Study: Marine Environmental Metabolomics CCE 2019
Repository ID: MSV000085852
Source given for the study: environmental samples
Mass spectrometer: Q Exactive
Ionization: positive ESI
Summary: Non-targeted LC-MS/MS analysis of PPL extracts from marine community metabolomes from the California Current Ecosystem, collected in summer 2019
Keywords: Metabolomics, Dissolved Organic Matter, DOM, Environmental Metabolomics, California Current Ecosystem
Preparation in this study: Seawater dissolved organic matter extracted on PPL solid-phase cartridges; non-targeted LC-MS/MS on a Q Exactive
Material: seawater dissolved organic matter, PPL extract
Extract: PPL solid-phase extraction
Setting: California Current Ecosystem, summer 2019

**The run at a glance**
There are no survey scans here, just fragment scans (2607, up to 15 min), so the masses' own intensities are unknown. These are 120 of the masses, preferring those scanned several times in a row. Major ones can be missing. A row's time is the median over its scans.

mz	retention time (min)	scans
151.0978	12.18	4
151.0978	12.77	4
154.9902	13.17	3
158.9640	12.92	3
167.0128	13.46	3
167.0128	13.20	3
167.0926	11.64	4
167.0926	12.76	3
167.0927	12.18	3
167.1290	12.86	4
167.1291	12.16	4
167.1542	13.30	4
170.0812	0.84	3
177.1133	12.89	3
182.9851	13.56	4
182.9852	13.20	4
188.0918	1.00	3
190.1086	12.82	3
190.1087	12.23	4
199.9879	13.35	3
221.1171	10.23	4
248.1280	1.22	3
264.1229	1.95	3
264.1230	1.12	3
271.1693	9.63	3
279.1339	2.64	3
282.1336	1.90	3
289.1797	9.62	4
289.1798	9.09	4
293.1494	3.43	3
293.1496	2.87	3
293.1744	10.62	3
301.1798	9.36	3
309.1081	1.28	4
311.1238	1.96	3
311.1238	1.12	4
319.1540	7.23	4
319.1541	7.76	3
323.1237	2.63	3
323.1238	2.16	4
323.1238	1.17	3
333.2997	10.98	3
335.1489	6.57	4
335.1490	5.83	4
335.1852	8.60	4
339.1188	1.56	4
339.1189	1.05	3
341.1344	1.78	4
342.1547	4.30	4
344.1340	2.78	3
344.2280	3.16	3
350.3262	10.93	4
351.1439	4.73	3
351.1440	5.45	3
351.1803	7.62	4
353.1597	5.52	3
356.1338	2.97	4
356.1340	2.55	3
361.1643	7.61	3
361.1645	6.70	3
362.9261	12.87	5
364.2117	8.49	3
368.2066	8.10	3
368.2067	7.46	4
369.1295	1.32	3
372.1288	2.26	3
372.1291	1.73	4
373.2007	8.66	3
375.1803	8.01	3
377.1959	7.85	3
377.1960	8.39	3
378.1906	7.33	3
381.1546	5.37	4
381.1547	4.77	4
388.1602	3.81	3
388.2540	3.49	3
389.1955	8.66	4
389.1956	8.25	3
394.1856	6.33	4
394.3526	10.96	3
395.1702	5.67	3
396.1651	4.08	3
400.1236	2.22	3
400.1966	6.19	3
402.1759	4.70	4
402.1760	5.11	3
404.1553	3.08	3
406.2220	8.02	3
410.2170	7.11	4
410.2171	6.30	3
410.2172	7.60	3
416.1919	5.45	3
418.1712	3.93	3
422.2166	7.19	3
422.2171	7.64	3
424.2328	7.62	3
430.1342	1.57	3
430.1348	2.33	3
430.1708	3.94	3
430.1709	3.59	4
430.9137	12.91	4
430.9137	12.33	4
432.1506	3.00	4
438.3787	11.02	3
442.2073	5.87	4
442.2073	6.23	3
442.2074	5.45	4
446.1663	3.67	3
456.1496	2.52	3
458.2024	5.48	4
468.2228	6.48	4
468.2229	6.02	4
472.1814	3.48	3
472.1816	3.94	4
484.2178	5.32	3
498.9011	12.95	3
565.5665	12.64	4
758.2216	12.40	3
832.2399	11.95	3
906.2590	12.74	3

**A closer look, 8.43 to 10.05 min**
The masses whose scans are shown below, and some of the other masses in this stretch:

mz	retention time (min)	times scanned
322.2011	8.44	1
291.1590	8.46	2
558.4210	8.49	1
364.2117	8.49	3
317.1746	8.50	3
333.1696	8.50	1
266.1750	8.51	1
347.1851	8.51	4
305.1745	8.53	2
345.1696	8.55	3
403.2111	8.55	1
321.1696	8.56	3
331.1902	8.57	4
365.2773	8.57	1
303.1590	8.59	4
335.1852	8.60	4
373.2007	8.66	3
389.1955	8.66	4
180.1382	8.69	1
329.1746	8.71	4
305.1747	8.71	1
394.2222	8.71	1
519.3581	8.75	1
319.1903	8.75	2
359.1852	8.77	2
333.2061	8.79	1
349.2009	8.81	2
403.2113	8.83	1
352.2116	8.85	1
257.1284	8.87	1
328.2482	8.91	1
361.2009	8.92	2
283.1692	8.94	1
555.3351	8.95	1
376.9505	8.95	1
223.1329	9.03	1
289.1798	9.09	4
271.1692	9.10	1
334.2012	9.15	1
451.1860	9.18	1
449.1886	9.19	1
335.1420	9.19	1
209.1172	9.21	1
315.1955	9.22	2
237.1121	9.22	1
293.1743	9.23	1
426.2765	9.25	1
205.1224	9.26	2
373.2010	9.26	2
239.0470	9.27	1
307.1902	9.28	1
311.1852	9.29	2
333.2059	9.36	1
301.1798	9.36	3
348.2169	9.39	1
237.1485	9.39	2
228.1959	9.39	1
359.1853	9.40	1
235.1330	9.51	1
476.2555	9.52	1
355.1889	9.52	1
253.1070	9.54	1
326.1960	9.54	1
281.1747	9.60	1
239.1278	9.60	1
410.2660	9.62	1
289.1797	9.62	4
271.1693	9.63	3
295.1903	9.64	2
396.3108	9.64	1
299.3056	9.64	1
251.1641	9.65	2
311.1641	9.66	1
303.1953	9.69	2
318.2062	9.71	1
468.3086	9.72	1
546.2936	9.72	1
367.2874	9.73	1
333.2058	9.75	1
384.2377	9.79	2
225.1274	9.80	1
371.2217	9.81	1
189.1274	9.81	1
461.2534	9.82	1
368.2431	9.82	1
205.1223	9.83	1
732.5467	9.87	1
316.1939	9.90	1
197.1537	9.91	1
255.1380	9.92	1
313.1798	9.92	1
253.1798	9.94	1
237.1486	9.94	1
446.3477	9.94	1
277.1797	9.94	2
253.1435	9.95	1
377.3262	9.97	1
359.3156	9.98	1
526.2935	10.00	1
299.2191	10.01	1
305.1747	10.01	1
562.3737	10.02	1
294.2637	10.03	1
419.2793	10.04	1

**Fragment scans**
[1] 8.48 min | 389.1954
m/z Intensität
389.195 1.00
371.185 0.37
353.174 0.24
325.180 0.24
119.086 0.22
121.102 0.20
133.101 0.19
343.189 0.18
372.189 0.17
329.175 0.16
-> Composition C22H29O6+; not identified further.
Peak assignments: m/z 119.086 C9H11+; m/z 121.102 C9H13+; m/z 133.101 C10H13+; m/z 325.180 C21H25O3+; m/z 329.175 C20H25O4+; m/z 371.185 C22H27O5+; m/z 389.195 C22H29O6+ (precursor)

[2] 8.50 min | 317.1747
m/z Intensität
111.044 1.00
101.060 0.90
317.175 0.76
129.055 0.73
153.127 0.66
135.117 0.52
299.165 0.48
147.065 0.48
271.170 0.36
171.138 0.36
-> Composition C19H25O4+; not identified further.
Peak assignments: m/z 101.060 C5H9O2+; m/z 111.044 C6H7O2+; m/z 129.055 C6H9O3+; m/z 135.117 C10H15+; m/z 147.065 C6H11O4+; m/z 153.127 C10H17O+; m/z 171.138 C10H19O2+; m/z 271.170 C18H23O2+; m/z 299.165 C19H23O3+; m/z 317.175 C19H25O4+ (precursor)

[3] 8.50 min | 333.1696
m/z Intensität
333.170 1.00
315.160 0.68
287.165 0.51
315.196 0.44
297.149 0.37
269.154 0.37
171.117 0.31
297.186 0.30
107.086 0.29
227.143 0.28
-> Composition C19H25O5+; not identified further.
Peak assignments: m/z 107.086 C8H11+; m/z 171.117 C13H15+; m/z 227.143 C16H19O+; m/z 269.154 C18H21O2+; m/z 287.165 C18H23O3+; m/z 297.149 C19H21O3+; m/z 315.160 C19H23O4+; m/z 333.170 C19H25O5+ (precursor)

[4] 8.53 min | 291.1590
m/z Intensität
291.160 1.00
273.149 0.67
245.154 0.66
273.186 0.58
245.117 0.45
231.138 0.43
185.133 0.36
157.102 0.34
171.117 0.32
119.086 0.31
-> Composition C17H23O4+; not identified further.
Peak assignments: m/z 119.086 C9H11+; m/z 171.117 C13H15+; m/z 185.133 C14H17+; m/z 231.138 C15H19O2+; m/z 245.117 C15H17O3+; m/z 245.154 C16H21O2+; m/z 273.149 C17H21O3+; m/z 291.160 C17H23O4+ (precursor)

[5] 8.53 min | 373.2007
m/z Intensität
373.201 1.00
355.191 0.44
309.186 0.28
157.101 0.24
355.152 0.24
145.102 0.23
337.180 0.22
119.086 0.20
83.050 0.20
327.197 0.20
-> Composition C22H29O5+; not identified further.
Peak assignments: m/z 83.050 C5H7O+; m/z 119.086 C9H11+; m/z 309.186 C21H25O2+; m/z 327.197 C21H27O3+; m/z 337.180 C22H25O3+; m/z 355.191 C22H27O4+; m/z 373.201 C22H29O5+ (precursor)

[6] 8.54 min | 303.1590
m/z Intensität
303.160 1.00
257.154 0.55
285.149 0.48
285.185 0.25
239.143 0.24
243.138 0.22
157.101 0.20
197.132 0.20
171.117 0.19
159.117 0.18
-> Composition C18H23O4+; not identified further.
Peak assignments: m/z 159.117 C12H15+; m/z 171.117 C13H15+; m/z 197.132 C15H17+; m/z 239.143 C17H19O+; m/z 243.138 C16H19O2+; m/z 257.154 C17H21O2+; m/z 285.149 C18H21O3+; m/z 303.160 C18H23O4+ (precursor)

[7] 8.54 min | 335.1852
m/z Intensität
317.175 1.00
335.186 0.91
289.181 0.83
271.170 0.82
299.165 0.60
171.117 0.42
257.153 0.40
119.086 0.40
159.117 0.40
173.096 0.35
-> Composition C19H27O5+; not identified further.
Peak assignments: m/z 119.086 C9H11+; m/z 159.117 C12H15+; m/z 171.117 C13H15+; m/z 271.170 C18H23O2+; m/z 289.181 C18H25O3+; m/z 299.165 C19H23O3+; m/z 317.175 C19H25O4+; m/z 335.186 C19H27O5+ (precursor)

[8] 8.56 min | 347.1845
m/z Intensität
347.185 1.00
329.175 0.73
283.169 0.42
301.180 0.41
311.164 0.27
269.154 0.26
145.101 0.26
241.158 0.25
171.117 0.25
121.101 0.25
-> Composition C20H27O5+; not identified further.
Peak assignments: m/z 121.101 C9H13+; m/z 171.117 C13H15+; m/z 241.158 C17H21O+; m/z 269.154 C18H21O2+; m/z 283.169 C19H23O2+; m/z 301.180 C19H25O3+; m/z 311.164 C20H23O3+; m/z 329.175 C20H25O4+; m/z 347.185 C20H27O5+ (precursor)

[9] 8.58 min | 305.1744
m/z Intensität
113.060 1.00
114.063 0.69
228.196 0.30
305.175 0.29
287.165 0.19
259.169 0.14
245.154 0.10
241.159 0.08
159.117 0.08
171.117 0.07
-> Composition C18H25O4+; not identified further.
Peak assignments: m/z 113.060 C6H9O2+; m/z 159.117 C12H15+; m/z 171.117 C13H15+; m/z 241.159 C17H21O+; m/z 245.154 C16H21O2+; m/z 259.169 C17H23O2+; m/z 287.165 C18H23O3+; m/z 305.175 C18H25O4+ (precursor)

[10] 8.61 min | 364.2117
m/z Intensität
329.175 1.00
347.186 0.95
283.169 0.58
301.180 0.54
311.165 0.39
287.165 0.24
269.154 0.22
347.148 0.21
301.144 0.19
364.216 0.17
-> Likely formula C20H26O5 ([M+NH4]+, ion C20H30NO5+).
Peak assignments: m/z 269.154 C18H21O2+; m/z 283.169 C19H23O2+; m/z 287.165 C18H23O3+; m/z 301.144 C18H21O4+; m/z 301.180 C19H25O3+; m/z 311.165 C20H23O3+; m/z 329.175 C20H25O4+; m/z 347.186 C20H27O5+; m/z 364.216 C20H30NO5+ (precursor)

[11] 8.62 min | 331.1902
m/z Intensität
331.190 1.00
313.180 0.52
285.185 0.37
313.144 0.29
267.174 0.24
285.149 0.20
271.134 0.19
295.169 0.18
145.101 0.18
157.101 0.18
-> Composition C20H27O4+; not identified further.
Peak assignments: m/z 267.174 C19H23O+; m/z 271.134 C17H19O3+; m/z 285.149 C18H21O3+; m/z 285.185 C19H25O2+; m/z 295.169 C20H23O2+; m/z 313.180 C20H25O3+; m/z 331.190 C20H27O4+ (precursor)

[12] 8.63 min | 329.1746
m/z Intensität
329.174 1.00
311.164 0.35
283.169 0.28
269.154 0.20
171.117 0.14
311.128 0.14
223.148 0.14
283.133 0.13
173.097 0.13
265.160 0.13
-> Composition C20H25O4+; not identified further.
Peak assignments: m/z 171.117 C13H15+; m/z 223.148 C17H19+; m/z 265.160 C19H21O+; m/z 269.154 C18H21O2+; m/z 283.133 C18H19O3+; m/z 283.169 C19H23O2+; m/z 311.164 C20H23O3+; m/z 329.174 C20H25O4+ (precursor)

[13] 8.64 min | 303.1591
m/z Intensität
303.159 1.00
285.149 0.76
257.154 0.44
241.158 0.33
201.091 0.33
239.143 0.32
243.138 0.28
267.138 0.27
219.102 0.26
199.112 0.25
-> Composition C18H23O4+; not identified further.
Peak assignments: m/z 199.112 C14H15O+; m/z 201.091 C13H13O2+; m/z 219.102 C13H15O3+; m/z 239.143 C17H19O+; m/z 241.158 C17H21O+; m/z 243.138 C16H19O2+; m/z 257.154 C17H21O2+; m/z 267.138 C18H19O2+; m/z 285.149 C18H21O3+; m/z 303.159 C18H23O4+ (precursor)

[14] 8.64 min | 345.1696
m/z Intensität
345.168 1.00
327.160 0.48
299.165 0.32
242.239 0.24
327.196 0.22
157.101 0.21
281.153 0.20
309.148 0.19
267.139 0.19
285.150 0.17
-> Composition C20H25O5+; not identified further.
Peak assignments: m/z 267.139 C18H19O2+; m/z 281.153 C19H21O2+; m/z 285.150 C18H21O3+; m/z 299.165 C19H23O3+; m/z 309.148 C20H21O3+; m/z 327.160 C20H23O4+; m/z 345.168 C20H25O5+ (precursor)

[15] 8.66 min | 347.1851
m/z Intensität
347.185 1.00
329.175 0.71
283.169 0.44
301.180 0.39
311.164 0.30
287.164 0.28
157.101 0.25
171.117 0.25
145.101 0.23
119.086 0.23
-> Composition C20H27O5+; not identified further.
Peak assignments: m/z 119.086 C9H11+; m/z 171.117 C13H15+; m/z 283.169 C19H23O2+; m/z 287.164 C18H23O3+; m/z 301.180 C19H25O3+; m/z 329.175 C20H25O4+; m/z 347.185 C20H27O5+ (precursor)

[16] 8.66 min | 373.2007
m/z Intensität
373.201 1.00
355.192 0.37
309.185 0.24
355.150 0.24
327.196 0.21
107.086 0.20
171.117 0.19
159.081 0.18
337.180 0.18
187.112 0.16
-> Composition C22H29O5+; not identified further.
Peak assignments: m/z 107.086 C8H11+; m/z 159.081 C11H11O+; m/z 171.117 C13H15+; m/z 187.112 C13H15O+; m/z 309.185 C21H25O2+; m/z 327.196 C21H27O3+; m/z 337.180 C22H25O3+; m/z 355.192 C22H27O4+; m/z 373.201 C22H29O5+ (precursor)

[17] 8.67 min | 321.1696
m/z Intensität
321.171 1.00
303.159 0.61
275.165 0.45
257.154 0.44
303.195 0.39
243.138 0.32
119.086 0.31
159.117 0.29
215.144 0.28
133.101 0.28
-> Likely formula C18H24O5 ([M+H]+, ion C18H25O5+).
Peak assignments: m/z 119.086 C9H11+; m/z 133.101 C10H13+; m/z 159.117 C12H15+; m/z 215.144 C15H19O+; m/z 243.138 C16H19O2+; m/z 257.154 C17H21O2+; m/z 275.165 C17H23O3+; m/z 303.159 C18H23O4+; m/z 321.171 C18H25O5+ (precursor)

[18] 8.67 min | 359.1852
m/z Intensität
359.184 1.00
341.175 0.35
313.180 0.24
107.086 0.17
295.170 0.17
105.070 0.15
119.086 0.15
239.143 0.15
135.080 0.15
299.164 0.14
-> Composition C21H27O5+; not identified further.
Peak assignments: m/z 105.070 C8H9+; m/z 107.086 C8H11+; m/z 119.086 C9H11+; m/z 135.080 C9H11O+; m/z 239.143 C17H19O+; m/z 295.170 C20H23O2+; m/z 299.164 C19H23O3+; m/z 313.180 C20H25O3+; m/z 341.175 C21H25O4+; m/z 359.184 C21H27O5+ (precursor)

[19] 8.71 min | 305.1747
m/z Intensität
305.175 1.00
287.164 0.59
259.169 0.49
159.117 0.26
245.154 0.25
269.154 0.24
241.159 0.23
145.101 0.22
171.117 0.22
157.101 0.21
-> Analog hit: parthenolide | C=C1C(=O)OC2C1CCC(C)=CCCC1(C)OC21 | [M+H]+ | delta +56.0262 | +C3H4O. So [M+H]+ of C18H24O4. The link is tentative.
Peak assignments: m/z 159.117 C12H15+; m/z 171.117 C13H15+; m/z 241.159 C17H21O+; m/z 245.154 C16H21O2+; m/z 259.169 C17H23O2+; m/z 269.154 C18H21O2+; m/z 287.164 C18H23O3+; m/z 305.175 C18H25O4+ (precursor)

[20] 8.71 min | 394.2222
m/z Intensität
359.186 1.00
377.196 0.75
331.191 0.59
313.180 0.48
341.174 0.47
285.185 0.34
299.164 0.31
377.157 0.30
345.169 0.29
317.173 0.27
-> Likely formula C21H28O6 ([M+NH4]+, ion C21H32NO6+).
Peak assignments: m/z 299.164 C19H23O3+; m/z 313.180 C20H25O3+; m/z 331.191 C20H27O4+; m/z 341.174 C21H25O4+; m/z 345.169 C20H25O5+; m/z 359.186 C21H27O5+; m/z 377.196 C21H29O6+

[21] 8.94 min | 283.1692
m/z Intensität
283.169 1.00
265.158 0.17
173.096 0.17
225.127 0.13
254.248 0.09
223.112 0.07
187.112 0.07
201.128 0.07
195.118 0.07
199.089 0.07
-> Composition C19H23O2+; not identified further.
Peak assignments: m/z 187.112 C13H15O+; m/z 195.118 C15H15+; m/z 201.128 C14H17O+; m/z 223.112 C16H15O+; m/z 225.127 C16H17O+; m/z 283.169 C19H23O2+ (precursor)

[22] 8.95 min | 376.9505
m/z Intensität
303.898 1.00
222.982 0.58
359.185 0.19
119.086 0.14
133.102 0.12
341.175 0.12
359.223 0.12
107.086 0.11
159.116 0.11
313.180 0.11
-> Small ions: 133.102 C10H13+, 119.086 C9H11+, 107.086 C8H11+.

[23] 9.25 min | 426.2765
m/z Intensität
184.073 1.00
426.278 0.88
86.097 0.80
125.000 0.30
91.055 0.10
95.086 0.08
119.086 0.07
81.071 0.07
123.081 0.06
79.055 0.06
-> Tentative composition C23H41NO4P+.
Peak assignments: m/z 79.055 C6H7+; m/z 81.071 C6H9+; m/z 86.097 C5H12N+; m/z 91.055 C7H7+; m/z 95.086 C7H11+; m/z 119.086 C9H11+; m/z 123.081 C8H11O+; m/z 125.000 C2H6O4P+; m/z 184.073 C5H15NO4P+; m/z 426.278 C23H41NO4P+ (precursor)

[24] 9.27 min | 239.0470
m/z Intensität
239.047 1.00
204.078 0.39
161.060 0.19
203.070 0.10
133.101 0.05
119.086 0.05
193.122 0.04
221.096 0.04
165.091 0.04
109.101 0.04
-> Tentative composition C12H12ClO3+.
Peak assignments: m/z 119.086 C9H11+; m/z 161.060 C10H9O2+; m/z 203.070 C12H11O3+; m/z 204.078 C12H12O3+•; m/z 239.047 C12H12ClO3+ (precursor)

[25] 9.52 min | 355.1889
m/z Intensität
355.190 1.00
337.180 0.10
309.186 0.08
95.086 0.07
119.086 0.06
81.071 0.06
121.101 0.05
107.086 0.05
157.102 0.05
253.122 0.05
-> Tentative composition C20H28NaO4+. A better scan would help confirm this.
Peak assignments: m/z 81.071 C6H9+; m/z 95.086 C7H11+; m/z 107.086 C8H11+; m/z 119.086 C9H11+; m/z 121.101 C9H13+; m/z 253.122 C17H17O2+; m/z 355.190 C20H28NaO4+ (precursor)

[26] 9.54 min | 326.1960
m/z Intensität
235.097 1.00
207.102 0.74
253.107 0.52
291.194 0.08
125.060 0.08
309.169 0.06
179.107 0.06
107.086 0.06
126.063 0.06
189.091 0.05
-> Likely formula C17H24O5 ([M+NH4]+, ion C17H28NO5+).
Peak assignments: m/z 107.086 C8H11+; m/z 125.060 C7H9O2+; m/z 179.107 C11H15O2+; m/z 207.102 C12H15O3+; m/z 253.107 C13H17O5+

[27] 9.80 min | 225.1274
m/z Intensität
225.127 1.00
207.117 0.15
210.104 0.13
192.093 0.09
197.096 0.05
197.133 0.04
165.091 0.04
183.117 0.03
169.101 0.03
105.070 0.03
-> Composition C16H17O+; not identified further.
Peak assignments: m/z 105.070 C8H9+; m/z 169.101 C13H13+; m/z 183.117 C14H15+; m/z 192.093 C15H12+•; m/z 197.096 C14H13O+; m/z 197.133 C15H17+; m/z 207.117 C16H15+; m/z 210.104 C15H14O+•; m/z 225.127 C16H17O+ (precursor)

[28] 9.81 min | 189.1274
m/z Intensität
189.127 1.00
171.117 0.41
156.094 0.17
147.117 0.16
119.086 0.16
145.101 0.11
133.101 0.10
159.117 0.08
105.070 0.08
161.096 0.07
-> Composition C13H17O+; not identified further.
Peak assignments: m/z 105.070 C8H9+; m/z 119.086 C9H11+; m/z 133.101 C10H13+; m/z 147.117 C11H15+; m/z 156.094 C12H12+•; m/z 159.117 C12H15+; m/z 161.096 C11H13O+; m/z 171.117 C13H15+; m/z 189.127 C13H17O+ (precursor)

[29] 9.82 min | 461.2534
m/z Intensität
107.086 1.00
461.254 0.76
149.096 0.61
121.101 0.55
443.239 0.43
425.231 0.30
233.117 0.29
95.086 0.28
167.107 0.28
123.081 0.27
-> Composition C26H37O7+; not identified further.
Peak assignments: m/z 95.086 C7H11+; m/z 107.086 C8H11+; m/z 121.101 C9H13+; m/z 123.081 C8H11O+; m/z 149.096 C10H13O+; m/z 167.107 C10H15O2+; m/z 233.117 C14H17O3+; m/z 461.254 C26H37O7+ (precursor)

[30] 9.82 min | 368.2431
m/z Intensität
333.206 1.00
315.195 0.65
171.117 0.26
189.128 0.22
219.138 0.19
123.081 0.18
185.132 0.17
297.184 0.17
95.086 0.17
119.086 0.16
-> Likely formula C20H30O5 ([M+NH4]+, ion C20H34NO5+).
Peak assignments: m/z 95.086 C7H11+; m/z 119.086 C9H11+; m/z 123.081 C8H11O+; m/z 171.117 C13H15+; m/z 185.132 C14H17+; m/z 189.128 C13H17O+; m/z 219.138 C14H19O2+; m/z 315.195 C20H27O3+; m/z 333.206 C20H29O4+

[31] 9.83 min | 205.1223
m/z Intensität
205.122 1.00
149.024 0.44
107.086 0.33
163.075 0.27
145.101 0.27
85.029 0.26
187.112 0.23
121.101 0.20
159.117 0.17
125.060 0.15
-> Composition C13H17O2+; not identified further.
Peak assignments: m/z 85.029 C4H5O2+; m/z 107.086 C8H11+; m/z 121.101 C9H13+; m/z 125.060 C7H9O2+; m/z 159.117 C12H15+; m/z 163.075 C10H11O2+; m/z 187.112 C13H15O+; m/z 205.122 C13H17O2+ (precursor)

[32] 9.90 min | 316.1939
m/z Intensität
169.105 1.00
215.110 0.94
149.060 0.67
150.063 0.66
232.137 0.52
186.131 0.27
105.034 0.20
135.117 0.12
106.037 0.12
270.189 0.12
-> Likely formula C16H29NO3S ([M+H]+, ion C16H30NO3S+).
Peak assignments: m/z 105.034 C7H5O+; m/z 135.117 C10H15+; m/z 149.060 C9H9O2+; m/z 169.105 C10H17S+; m/z 186.131 C10H20NS+; m/z 215.110 C11H19O2S+; m/z 232.137 C11H22NO2S+; m/z 270.189 C15H28NOS+

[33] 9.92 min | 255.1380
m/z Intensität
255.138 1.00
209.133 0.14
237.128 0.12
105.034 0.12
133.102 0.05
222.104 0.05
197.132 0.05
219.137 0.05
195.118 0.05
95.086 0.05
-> Composition C17H19O2+; not identified further.
Peak assignments: m/z 95.086 C7H11+; m/z 105.034 C7H5O+; m/z 133.102 C10H13+; m/z 195.118 C15H15+; m/z 197.132 C15H17+; m/z 209.133 C16H17+; m/z 222.104 C16H14O+•; m/z 237.128 C17H17O+; m/z 255.138 C17H19O2+ (precursor)

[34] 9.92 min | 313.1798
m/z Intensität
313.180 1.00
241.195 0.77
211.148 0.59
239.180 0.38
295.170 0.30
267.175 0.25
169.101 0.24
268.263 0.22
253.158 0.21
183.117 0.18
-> Composition C20H25O3+; not identified further.
Peak assignments: m/z 169.101 C13H13+; m/z 183.117 C14H15+; m/z 211.148 C16H19+; m/z 239.180 C18H23+; m/z 241.195 C18H25+; m/z 253.158 C18H21O+; m/z 267.175 C19H23O+; m/z 295.170 C20H23O2+; m/z 313.180 C20H25O3+ (precursor)

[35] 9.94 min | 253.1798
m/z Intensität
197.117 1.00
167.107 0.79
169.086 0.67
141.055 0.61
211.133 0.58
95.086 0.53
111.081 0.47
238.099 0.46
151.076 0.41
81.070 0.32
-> Likely formula C15H24O3 ([M+H]+, ion C15H25O3+).
Peak assignments: m/z 81.070 C6H9+; m/z 95.086 C7H11+; m/z 111.081 C7H11O+; m/z 141.055 C7H9O3+; m/z 151.076 C9H11O2+; m/z 167.107 C10H15O2+; m/z 169.086 C9H13O3+; m/z 197.117 C11H17O3+; m/z 211.133 C12H19O3+

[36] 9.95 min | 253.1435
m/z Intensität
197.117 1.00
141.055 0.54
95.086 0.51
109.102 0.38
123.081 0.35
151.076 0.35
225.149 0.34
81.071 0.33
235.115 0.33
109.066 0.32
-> Composition C14H21O4+; not identified further.
Peak assignments: m/z 81.071 C6H9+; m/z 95.086 C7H11+; m/z 109.066 C7H9O+; m/z 109.102 C8H13+; m/z 123.081 C8H11O+; m/z 141.055 C7H9O3+; m/z 151.076 C9H11O2+; m/z 197.117 C11H17O3+; m/z 225.149 C13H21O3+

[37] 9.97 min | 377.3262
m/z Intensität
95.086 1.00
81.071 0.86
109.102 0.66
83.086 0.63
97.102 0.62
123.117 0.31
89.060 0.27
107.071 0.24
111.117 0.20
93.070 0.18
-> Likely formula C21H44O5 ([M+H]+, ion C21H45O5+).
Peak assignments: m/z 81.071 C6H9+; m/z 83.086 C6H11+; m/z 93.070 C7H9+; m/z 95.086 C7H11+; m/z 97.102 C7H13+; m/z 107.071 C4H11O3+; m/z 109.102 C8H13+; m/z 111.117 C8H15+; m/z 123.117 C9H15+

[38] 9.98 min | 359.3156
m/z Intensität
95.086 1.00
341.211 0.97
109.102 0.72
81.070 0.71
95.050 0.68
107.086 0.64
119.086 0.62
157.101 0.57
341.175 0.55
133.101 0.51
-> Tentative composition C21H43O4+.
Peak assignments: m/z 81.070 C6H9+; m/z 95.050 C6H7O+; m/z 95.086 C7H11+; m/z 107.086 C8H11+; m/z 109.102 C8H13+; m/z 119.086 C9H11+; m/z 133.101 C10H13+

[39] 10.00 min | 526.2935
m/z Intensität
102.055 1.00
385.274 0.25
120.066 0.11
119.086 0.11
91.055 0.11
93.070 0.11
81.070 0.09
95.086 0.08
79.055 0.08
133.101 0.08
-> Tentatively the lipid LPE 22:6 (C27H44NO7P, [M+H]+).
Peak assignments: m/z 79.055 C6H7+; m/z 81.070 C6H9+; m/z 91.055 C7H7+; m/z 93.070 C7H9+; m/z 95.086 C7H11+; m/z 102.055 C4H8NO2+; m/z 119.086 C9H11+; m/z 120.066 C4H10NO3+; m/z 133.101 C10H13+; m/z 385.274 C25H37O3+

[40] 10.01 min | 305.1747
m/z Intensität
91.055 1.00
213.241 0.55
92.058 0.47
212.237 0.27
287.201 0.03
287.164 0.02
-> Tentative composition C18H25O4+.

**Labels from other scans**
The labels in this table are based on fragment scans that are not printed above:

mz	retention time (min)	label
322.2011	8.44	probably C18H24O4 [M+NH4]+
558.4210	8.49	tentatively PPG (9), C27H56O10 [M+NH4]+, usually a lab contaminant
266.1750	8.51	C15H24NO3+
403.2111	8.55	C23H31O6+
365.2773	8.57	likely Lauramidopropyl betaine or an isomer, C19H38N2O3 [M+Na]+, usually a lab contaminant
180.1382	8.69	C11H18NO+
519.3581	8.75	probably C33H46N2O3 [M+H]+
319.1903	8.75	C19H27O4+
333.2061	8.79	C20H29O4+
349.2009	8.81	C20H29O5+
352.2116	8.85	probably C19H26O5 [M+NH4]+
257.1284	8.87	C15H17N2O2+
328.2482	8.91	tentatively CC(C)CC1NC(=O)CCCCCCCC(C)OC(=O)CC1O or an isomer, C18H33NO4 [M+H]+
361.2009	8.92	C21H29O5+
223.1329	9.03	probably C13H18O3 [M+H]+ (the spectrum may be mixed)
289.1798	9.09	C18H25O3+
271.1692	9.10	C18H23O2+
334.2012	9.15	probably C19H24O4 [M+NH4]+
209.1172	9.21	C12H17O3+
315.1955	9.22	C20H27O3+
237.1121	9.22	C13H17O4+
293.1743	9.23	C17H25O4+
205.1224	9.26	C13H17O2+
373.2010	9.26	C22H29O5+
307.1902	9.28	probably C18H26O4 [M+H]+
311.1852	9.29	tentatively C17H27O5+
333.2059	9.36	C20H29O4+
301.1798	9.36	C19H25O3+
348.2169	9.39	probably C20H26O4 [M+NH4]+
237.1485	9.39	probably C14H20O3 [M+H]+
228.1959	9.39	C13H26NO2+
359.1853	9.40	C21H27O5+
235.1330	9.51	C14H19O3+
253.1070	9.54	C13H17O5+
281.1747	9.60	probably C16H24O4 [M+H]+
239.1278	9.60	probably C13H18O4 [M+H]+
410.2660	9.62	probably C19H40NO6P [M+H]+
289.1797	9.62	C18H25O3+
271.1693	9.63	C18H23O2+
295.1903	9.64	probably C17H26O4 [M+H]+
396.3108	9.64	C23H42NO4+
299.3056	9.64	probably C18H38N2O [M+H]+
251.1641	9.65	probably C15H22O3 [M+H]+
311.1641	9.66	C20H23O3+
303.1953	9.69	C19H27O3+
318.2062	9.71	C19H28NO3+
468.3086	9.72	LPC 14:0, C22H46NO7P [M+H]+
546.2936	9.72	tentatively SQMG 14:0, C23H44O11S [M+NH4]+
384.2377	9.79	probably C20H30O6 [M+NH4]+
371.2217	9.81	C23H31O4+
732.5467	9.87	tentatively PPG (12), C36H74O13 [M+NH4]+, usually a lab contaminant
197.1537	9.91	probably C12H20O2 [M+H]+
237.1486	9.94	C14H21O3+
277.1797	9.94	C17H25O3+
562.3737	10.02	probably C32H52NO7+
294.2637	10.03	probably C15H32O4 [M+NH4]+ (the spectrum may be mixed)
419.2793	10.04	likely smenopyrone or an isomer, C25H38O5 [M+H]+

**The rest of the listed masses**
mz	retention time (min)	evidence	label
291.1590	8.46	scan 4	C17H23O4+
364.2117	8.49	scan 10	probably C20H26O5 [M+NH4]+
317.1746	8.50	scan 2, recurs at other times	C19H25O4+ (perhaps background, or a peak's tail)
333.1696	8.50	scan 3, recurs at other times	C19H25O5+ (perhaps background, or a peak's tail)
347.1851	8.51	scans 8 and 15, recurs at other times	C20H27O5+ (perhaps background, or a peak's tail)
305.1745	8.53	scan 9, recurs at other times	C18H25O4+ (perhaps background, or a peak's tail)
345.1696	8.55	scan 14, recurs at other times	C20H25O5+ (perhaps background, or a peak's tail)
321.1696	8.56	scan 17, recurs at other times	probably C18H24O5 [M+H]+ (perhaps background, or a peak's tail)
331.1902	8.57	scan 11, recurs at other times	C20H27O4+ (perhaps background, or a peak's tail)
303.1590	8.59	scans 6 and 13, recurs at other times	C18H23O4+ (perhaps background, or a peak's tail)
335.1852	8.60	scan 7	C19H27O5+
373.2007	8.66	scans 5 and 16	C22H29O5+
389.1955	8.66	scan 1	C22H29O6+
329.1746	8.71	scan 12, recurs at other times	C20H25O4+ (perhaps background, or a peak's tail)
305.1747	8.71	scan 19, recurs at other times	probably C18H24O4 [M+H]+ (perhaps background, or a peak's tail)
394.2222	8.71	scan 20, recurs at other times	probably C21H28O6 [M+NH4]+ (perhaps background, or a peak's tail)
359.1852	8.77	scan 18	C21H27O5+
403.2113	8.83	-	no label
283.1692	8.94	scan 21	C19H23O2+
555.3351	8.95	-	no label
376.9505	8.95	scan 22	no label
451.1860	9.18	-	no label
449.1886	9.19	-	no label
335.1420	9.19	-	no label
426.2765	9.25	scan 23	tentatively C23H41NO4P+
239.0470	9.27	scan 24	tentatively C12H12ClO3+
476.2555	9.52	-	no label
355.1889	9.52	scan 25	tentatively C20H28NaO4+
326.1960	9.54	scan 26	probably C17H24O5 [M+NH4]+
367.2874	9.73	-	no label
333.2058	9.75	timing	probably [M+H-H2O]+ of the molecule that gives 368.2431 (C20H30O5)
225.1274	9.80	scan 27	C16H17O+
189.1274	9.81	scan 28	C13H17O+
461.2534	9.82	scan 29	C26H37O7+
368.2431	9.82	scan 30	probably C20H30O5 [M+NH4]+
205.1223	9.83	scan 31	C13H17O2+
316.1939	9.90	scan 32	probably C16H29NO3S [M+H]+
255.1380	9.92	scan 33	C17H19O2+
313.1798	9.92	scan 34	C20H25O3+
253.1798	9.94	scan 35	probably C15H24O3 [M+H]+
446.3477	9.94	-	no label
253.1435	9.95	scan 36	C14H21O4+
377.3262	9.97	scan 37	probably C21H44O5 [M+H]+
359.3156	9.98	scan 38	tentatively C21H43O4+
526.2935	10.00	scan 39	tentatively LPE 22:6, C27H44NO7P [M+H]+
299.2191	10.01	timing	probably [M+Na]+ of the molecule that gives 294.2637 (C15H32O4)
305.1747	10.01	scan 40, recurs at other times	tentatively C18H25O4+ (perhaps background, or a peak's tail)

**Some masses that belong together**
- At 9.82 min, 2 masses probably come from one molecule, C20H30O5: 368.2431 [M+NH4]+ and 333.2058 [M+H-H2O]+.
- At 10.03 min, 2 masses probably come from one molecule, C15H32O4: 294.2637 [M+NH4]+ and 299.2191 [M+Na]+.